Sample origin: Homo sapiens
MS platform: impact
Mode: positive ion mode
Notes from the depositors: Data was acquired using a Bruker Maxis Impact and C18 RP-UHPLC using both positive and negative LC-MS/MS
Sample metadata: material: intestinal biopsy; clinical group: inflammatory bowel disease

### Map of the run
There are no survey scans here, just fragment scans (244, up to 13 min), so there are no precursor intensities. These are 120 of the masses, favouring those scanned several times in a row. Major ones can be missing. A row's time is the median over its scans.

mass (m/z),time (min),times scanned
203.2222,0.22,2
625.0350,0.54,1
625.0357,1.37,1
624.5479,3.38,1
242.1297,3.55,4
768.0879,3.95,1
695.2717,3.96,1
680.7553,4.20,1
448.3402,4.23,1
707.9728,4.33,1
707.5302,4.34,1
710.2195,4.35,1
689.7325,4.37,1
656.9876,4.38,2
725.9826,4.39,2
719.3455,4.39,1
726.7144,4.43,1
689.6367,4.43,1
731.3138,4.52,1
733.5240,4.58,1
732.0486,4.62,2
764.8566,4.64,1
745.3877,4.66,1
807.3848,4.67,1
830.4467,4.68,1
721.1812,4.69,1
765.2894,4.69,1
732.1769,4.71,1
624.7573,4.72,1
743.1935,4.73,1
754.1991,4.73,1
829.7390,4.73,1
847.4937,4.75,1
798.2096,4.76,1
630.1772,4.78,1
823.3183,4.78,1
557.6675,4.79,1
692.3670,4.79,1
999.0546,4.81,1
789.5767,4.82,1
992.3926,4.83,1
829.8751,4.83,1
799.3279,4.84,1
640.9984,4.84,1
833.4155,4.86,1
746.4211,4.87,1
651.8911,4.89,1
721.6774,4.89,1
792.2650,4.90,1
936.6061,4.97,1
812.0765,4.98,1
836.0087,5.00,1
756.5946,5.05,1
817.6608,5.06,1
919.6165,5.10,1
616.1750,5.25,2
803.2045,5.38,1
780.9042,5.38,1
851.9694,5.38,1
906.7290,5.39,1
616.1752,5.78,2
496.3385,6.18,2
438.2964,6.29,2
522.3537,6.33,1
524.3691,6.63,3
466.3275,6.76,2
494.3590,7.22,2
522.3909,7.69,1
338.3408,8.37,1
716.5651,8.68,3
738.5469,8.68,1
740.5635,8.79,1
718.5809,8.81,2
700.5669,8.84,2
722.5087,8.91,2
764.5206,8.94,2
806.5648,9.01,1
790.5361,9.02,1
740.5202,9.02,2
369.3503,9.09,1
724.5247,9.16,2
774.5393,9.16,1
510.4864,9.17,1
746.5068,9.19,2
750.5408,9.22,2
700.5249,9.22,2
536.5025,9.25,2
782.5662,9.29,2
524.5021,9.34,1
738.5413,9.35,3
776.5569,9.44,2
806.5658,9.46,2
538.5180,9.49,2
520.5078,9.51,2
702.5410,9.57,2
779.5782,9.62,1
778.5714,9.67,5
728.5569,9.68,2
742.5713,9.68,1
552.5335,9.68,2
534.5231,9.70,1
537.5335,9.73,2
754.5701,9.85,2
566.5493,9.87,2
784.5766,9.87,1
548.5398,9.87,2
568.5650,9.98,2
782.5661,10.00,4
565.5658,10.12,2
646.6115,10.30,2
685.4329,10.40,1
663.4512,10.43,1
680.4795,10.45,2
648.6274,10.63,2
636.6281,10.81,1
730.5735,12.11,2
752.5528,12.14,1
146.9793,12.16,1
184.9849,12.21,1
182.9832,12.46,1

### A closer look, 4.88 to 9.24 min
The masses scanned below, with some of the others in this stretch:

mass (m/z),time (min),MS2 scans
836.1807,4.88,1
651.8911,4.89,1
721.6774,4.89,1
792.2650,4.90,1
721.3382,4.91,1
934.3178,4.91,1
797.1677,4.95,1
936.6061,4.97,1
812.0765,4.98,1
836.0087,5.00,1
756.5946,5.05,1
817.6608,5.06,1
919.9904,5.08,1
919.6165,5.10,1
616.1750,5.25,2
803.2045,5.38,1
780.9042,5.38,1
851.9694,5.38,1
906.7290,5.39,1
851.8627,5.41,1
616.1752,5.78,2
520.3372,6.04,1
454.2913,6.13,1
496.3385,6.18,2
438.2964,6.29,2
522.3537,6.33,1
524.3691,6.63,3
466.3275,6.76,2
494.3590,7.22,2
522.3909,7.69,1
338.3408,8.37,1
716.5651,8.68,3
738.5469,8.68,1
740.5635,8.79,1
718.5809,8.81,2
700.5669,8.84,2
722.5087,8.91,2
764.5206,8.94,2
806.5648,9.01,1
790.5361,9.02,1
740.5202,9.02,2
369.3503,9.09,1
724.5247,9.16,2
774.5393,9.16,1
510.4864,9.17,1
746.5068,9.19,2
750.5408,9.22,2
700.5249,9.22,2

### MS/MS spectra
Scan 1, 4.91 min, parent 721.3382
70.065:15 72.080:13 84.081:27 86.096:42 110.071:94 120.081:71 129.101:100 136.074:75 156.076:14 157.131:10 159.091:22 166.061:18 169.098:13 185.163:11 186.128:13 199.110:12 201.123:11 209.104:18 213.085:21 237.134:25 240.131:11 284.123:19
Small ions: 159.091 C10H11N2+, 156.076 C6H10N3O2+, 86.096 C5H12N+, 72.080 C4H10N+, 70.065 C4H8N+. Commonly read as 159.091 (tryptophan immonium), 86.096 (leucine or isoleucine immonium), 70.065 (proline immonium), though other structures fit.

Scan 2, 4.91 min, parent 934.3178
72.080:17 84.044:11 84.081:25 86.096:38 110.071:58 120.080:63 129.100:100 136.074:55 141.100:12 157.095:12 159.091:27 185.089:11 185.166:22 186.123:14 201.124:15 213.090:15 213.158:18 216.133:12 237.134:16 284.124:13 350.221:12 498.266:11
Small ions: 159.091 C10H11N2+, 110.071 C5H8N3+, 86.096 C5H12N+, 84.081 C5H10N+, 84.044 C4H6NO+, 72.080 C4H10N+. Commonly read as 159.091 (tryptophan immonium), 110.071 (histidine immonium), 86.096 (leucine or isoleucine immonium), though other structures fit.

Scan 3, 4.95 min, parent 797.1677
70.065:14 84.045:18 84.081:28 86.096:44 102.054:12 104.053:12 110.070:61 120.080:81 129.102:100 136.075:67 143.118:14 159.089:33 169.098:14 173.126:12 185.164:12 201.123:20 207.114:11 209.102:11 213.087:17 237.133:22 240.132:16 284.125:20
Small ions: 110.070 C5H8N3+, 102.054 C4H8NO2+, 86.096 C5H12N+, 84.081 C5H10N+, 70.065 C4H8N+. Commonly read as 110.070 (histidine immonium), 86.096 (leucine or isoleucine immonium), 84.081 (lysine or pipecolate immonium), though other structures fit.

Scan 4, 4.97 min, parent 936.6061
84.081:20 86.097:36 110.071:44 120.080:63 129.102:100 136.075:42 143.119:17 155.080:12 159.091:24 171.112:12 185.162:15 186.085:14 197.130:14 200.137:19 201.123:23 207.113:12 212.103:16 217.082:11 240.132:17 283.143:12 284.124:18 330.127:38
Small ions: 171.112 C8H15N2O2+, 159.091 C10H11N2+, 110.071 C5H8N3+, 86.097 C5H12N+, 84.081 C5H10N+. Commonly read as 159.091 (tryptophan immonium), 110.071 (histidine immonium), 86.097 (leucine or isoleucine immonium), though other structures fit.

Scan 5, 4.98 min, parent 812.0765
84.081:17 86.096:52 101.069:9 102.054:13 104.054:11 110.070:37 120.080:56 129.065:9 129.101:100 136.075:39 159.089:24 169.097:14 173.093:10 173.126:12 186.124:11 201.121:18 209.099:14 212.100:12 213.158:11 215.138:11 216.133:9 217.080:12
Small ions: 136.075 C8H10NO+, 129.065 C5H9N2O2+, 110.070 C5H8N3+, 102.054 C4H8NO2+, 86.096 C5H12N+. Commonly read as 136.075 (tyrosine immonium), 110.070 (histidine immonium), 86.096 (leucine or isoleucine immonium), though other structures fit.

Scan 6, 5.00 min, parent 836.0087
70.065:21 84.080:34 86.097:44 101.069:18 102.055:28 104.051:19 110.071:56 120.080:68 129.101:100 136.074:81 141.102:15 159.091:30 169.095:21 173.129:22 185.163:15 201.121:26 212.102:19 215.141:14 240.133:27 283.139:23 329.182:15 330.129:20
Small ions: 159.091 C10H11N2+, 141.102 C7H13N2O+, 110.071 C5H8N3+, 102.055 C4H8NO2+, 86.097 C5H12N+, 84.080 C5H10N+, 70.065 C4H8N+. Commonly read as 159.091 (tryptophan immonium), 110.071 (histidine immonium), 86.097 (leucine or isoleucine immonium), though other structures fit.

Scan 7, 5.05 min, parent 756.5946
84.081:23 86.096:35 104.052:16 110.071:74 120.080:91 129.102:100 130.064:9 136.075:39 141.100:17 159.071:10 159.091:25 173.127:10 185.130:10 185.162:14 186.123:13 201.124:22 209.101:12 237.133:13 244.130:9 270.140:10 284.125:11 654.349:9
Small ions: 159.091 C10H11N2+, 136.075 C8H10NO+, 110.071 C5H8N3+, 86.096 C5H12N+, 84.081 C5H10N+. Commonly read as 159.091 (tryptophan immonium), 136.075 (tyrosine immonium), 110.071 (histidine immonium), though other structures fit.

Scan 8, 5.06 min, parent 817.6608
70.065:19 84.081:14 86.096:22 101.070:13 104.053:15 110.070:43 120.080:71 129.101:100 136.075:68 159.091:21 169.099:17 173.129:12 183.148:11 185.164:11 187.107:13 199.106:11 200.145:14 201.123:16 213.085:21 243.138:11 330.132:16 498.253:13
Small ions: 159.091 C10H11N2+, 110.070 C5H8N3+, 101.070 C4H9N2O+, 86.096 C5H12N+, 84.081 C5H10N+, 70.065 C4H8N+. Commonly read as 159.091 (tryptophan immonium), 110.070 (histidine immonium), 86.096 (leucine or isoleucine immonium), though other structures fit.

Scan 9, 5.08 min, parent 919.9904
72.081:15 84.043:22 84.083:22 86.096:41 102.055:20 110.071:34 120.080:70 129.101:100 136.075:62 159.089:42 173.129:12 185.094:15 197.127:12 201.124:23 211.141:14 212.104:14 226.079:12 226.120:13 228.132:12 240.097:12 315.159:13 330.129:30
Small ions: 110.071 C5H8N3+, 102.055 C4H8NO2+, 86.096 C5H12N+, 72.081 C4H10N+. Commonly read as 110.071 (histidine immonium), 86.096 (leucine or isoleucine immonium), though other structures fit.

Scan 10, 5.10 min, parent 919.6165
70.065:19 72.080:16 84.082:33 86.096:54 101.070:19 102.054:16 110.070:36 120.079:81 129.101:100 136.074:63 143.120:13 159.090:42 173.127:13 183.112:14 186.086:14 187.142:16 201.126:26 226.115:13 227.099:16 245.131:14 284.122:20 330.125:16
Small ions: 159.090 C10H11N2+, 102.054 C4H8NO2+, 101.070 C4H9N2O+, 86.096 C5H12N+, 72.080 C4H10N+, 70.065 C4H8N+. Commonly read as 159.090 (tryptophan immonium), 86.096 (leucine or isoleucine immonium), 70.065 (proline immonium), though other structures fit.

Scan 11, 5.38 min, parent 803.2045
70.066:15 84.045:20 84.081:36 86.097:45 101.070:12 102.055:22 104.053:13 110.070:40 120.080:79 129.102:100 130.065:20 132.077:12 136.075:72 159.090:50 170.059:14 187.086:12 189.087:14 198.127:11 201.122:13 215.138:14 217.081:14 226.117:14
Small ions: 130.065 C9H8N+, 102.055 C4H8NO2+, 101.070 C4H9N2O+, 86.097 C5H12N+, 84.081 C5H10N+. Commonly read as 130.065 (indole methylene), 86.097 (leucine or isoleucine immonium), 84.081 (lysine or pipecolate immonium), though other structures fit.

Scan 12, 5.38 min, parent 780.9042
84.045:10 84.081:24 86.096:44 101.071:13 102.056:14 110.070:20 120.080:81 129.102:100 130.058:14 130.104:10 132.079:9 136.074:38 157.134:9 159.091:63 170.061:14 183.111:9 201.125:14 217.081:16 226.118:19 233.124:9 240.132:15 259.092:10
Small ions: 159.091 C10H11N2+, 101.071 C4H9N2O+, 86.096 C5H12N+, 84.081 C5H10N+, 84.045 C4H6NO+. Commonly read as 159.091 (tryptophan immonium), 86.096 (leucine or isoleucine immonium), 84.081 (lysine or pipecolate immonium), though other structures fit.

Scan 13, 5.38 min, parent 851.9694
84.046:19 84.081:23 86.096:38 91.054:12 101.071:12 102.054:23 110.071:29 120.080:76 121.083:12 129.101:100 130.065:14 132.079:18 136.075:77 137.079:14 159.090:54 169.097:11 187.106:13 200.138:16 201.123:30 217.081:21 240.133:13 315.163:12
Small ions: 136.075 C8H10NO+, 130.065 C9H8N+, 110.071 C5H8N3+, 102.054 C4H8NO2+, 101.071 C4H9N2O+, 91.054 C7H7+, 86.096 C5H12N+, 84.081 C5H10N+. Commonly read as 136.075 (tyrosine immonium), 110.071 (histidine immonium), 86.096 (leucine or isoleucine immonium), though other structures fit.

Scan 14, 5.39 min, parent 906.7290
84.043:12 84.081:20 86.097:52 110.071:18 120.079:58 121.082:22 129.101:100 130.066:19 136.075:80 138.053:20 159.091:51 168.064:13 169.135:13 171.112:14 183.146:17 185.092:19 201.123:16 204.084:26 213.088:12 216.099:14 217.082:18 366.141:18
Small ions: 159.091 C10H11N2+, 86.097 C5H12N+, 84.081 C5H10N+, 84.043 C4H6NO+. Commonly read as 159.091 (tryptophan immonium), 86.097 (leucine or isoleucine immonium), 84.081 (lysine or pipecolate immonium), though other structures fit.

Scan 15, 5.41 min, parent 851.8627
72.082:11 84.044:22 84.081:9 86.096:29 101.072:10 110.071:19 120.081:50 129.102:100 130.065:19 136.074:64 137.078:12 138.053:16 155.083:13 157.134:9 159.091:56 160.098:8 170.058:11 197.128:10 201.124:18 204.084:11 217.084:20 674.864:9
Small ions: 159.091 C10H11N2+, 130.065 C9H8N+, 110.071 C5H8N3+, 86.096 C5H12N+, 84.081 C5H10N+, 84.044 C4H6NO+. Commonly read as 159.091 (tryptophan immonium), 130.065 (indole methylene), 110.071 (histidine immonium), though other structures fit.

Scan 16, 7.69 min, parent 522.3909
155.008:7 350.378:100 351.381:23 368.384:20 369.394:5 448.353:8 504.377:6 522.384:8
A weak lead: LPE O-22:1, C27H56NO6P, [M+H]+. Confidence 0.89.
Peak formulas, by exact mass: 522.384 C27H57NO6P+ precursor; 448.353 C24H51NO4P+; 350.378 C24H48N+

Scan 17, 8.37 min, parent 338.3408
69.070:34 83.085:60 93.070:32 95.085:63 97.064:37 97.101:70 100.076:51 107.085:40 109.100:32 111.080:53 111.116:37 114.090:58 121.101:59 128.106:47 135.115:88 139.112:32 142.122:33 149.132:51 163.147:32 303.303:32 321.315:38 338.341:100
Ion C22H44NO+, likely [M+H]+ of C22H43NO; structure open. Confidence 0.96. Likely class: Fatty Acyls.
Peak formulas, by exact mass: 338.341 C22H44NO+ precursor; 321.315 C22H41O+; 303.303 C22H39+; 163.147 C12H19+; 149.132 C11H17+; 142.122 C8H16NO+; 139.112 C9H15O+; 135.115 C10H15+; 128.106 C7H14NO+; 121.101 C9H13+; 114.090 C6H12NO+; 111.116 C8H15+; 111.080 C7H11O+; 109.100 C8H13+; 107.085 C8H11+; 100.076 C5H10NO+; 97.101 C7H13+; 97.064 C6H9O+; 95.085 C7H11+; 93.070 C7H9+; 83.085 C6H11+; 69.070 C5H9+

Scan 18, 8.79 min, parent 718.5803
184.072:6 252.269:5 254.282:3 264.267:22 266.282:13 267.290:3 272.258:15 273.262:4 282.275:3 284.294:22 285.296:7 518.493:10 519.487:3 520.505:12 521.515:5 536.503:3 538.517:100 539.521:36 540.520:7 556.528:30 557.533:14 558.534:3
Likely the lipid HexCer 34:0;O3 (C40H79NO9, [M+H]+). Confidence 0.77.
Peak formulas, by exact mass: 556.528 C34H70NO4+; 538.517 C34H68NO3+; 520.505 C34H66NO2+; 284.294 C18H38NO+; 272.258 C16H34NO2+; 264.267 C18H34N+; 252.269 C17H34N+

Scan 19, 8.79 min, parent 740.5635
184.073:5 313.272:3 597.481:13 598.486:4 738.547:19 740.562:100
Appears at about the same time as scan 18, and together they fit one molecule, C40H79NO9, as [M+H]+ there and [M+Na]+ here. So this ion is probably C40H79NNaO9+.

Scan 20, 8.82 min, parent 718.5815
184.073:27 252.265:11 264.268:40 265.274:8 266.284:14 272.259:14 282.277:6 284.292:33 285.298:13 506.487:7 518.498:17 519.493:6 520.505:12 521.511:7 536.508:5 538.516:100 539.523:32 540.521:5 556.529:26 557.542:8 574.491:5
Likely the lipid HexCer 34:0;O3 (C40H79NO9, [M+H]+). Confidence 0.75.
Peak formulas, by exact mass: 556.529 C34H70NO4+; 538.516 C34H68NO3+; 520.505 C34H66NO2+; 282.277 C18H36NO+; 266.284 C18H36N+; 264.268 C18H34N+

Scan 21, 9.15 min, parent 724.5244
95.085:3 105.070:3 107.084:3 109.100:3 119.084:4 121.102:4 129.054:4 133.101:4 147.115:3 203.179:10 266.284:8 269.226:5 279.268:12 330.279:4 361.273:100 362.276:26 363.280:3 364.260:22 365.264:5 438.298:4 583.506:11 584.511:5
A weak lead: PE O-36:5, C41H74NO7P, [M+H]+. Confidence 0.55.
Peak formulas, by exact mass: 583.506 C39H67O3+; 438.298 C21H45NO6P+; 361.273 C23H37O3+; 330.279 C22H36NO+; 279.268 C19H35O+; 269.226 C20H29+; 266.284 C18H36N+; 203.179 C15H23+; 133.101 C10H13+; 121.102 C9H13+

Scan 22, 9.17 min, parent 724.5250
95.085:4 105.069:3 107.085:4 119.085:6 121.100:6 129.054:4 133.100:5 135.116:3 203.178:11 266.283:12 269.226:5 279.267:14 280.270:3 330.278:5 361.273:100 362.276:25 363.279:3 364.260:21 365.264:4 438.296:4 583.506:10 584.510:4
A weak lead: PE O-36:5, C41H74NO7P, [M+H]+. Confidence 0.55.
Peak formulas, by exact mass: 583.506 C39H67O3+; 438.296 C21H45NO6P+; 364.260 C18H39NO4P+; 361.273 C23H37O3+; 330.278 C22H36NO+; 279.267 C19H35O+; 269.226 C20H29+; 266.283 C18H36N+; 203.178 C15H23+; 133.100 C10H13+; 129.054 C6H9O3+; 121.100 C9H13+; 119.085 C9H11+; 95.085 C7H11+

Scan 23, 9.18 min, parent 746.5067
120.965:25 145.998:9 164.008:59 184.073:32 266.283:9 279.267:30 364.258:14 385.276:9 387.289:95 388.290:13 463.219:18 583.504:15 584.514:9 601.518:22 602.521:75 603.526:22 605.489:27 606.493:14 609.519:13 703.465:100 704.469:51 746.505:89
Comes out with scan 21, and together they fit one molecule, C41H74NO7P, as [M+H]+ there and [M+Na]+ here. That would make the ion C41H74NNaO7P+.
Peak formulas, by exact mass: 746.505 C41H74NNaO7P+ precursor; 704.469 C39H70NaO7P+•; 703.465 C39H69NaO7P+; 609.519 C39H70NaO3+; 601.518 C39H69O4+; 463.219 C23H37NaO6P+; 387.289 C25H39O3+; 279.267 C19H35O+; 266.283 C18H36N+; 164.008 C2H8NNaO4P+; 145.998 C2H6NNaO3P+

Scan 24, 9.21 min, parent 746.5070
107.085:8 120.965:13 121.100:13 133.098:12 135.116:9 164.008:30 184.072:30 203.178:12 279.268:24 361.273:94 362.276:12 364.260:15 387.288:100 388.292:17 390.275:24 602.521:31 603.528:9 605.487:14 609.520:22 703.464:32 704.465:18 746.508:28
Elutes with scan 21, and the two masses fit one molecule, C41H74NO7P, as [M+H]+ there and [M+Na]+ here. The ion is then C41H74NNaO7P+.
Peak formulas, by exact mass: 746.508 C41H74NNaO7P+ precursor; 703.464 C39H69NaO7P+; 609.520 C39H70NaO3+; 605.487 C39H66NaO3+; 603.528 C37H72NaO4+; 387.288 C25H39O3+; 361.273 C23H37O3+; 279.268 C19H35O+; 203.178 C15H23+; 164.008 C2H8NNaO4P+; 135.116 C10H15+; 121.100 C9H13+; 107.085 C8H11+

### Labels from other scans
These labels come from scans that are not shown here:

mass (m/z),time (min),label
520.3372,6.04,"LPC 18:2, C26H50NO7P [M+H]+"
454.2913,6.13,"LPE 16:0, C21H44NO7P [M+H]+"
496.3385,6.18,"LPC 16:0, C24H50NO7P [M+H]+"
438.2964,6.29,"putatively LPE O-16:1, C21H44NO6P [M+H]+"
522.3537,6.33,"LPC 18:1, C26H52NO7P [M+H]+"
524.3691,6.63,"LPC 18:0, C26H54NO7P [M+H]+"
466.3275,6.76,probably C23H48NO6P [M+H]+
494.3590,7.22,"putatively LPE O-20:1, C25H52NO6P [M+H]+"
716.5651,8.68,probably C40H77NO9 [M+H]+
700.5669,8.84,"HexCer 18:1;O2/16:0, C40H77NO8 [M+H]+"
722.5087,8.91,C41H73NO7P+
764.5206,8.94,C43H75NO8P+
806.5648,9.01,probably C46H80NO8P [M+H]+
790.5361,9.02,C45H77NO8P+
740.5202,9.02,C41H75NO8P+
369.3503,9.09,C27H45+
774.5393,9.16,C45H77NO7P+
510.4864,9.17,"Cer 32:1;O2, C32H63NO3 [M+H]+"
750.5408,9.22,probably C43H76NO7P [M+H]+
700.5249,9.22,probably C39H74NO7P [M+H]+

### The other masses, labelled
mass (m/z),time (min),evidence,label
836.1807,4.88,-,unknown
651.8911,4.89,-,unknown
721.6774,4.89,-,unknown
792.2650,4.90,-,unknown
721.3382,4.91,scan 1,unknown
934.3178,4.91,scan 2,unknown
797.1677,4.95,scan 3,unknown
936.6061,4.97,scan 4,unknown
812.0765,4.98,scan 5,unknown
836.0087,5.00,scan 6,unknown
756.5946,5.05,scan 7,unknown
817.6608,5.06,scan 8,unknown
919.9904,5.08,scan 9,unknown
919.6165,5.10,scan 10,unknown
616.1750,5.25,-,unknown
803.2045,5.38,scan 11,unknown
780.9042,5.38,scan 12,unknown
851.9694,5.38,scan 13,unknown
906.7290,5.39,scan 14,unknown
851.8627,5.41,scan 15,unknown
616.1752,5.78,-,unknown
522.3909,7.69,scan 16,"tentatively LPE O-22:1, C27H56NO6P [M+H]+"
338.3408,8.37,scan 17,probably C22H43NO [M+H]+
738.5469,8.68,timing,probably [M+Na]+ of the molecule that gives 716.5651 (C40H77NO9)
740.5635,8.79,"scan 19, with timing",probably [M+Na]+ of the molecule that gives 718.5809 (likely HexCer 34:0;O3)
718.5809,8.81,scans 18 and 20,"likely HexCer 34:0;O3, C40H79NO9 [M+H]+"
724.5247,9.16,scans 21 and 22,"tentatively PE O-36:5, C41H74NO7P [M+H]+"
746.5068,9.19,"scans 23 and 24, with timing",probably [M+Na]+ of the molecule that gives 724.5247 (tentatively PE O-36:5)

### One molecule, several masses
- At 8.68 min, 2 masses probably come from one molecule, C40H77NO9: 716.5651 [M+H]+ and 738.5469 [M+Na]+.
- At 8.81 min, 2 masses probably come from one molecule, likely HexCer 34:0;O3 (C40H79NO9): 718.5809 [M+H]+ and 740.5635 [M+Na]+.
- At 9.16 min, 2 masses probably come from one molecule, tentatively PE O-36:5 (C41H74NO7P): 724.5247 [M+H]+ and 746.5068 [M+Na]+.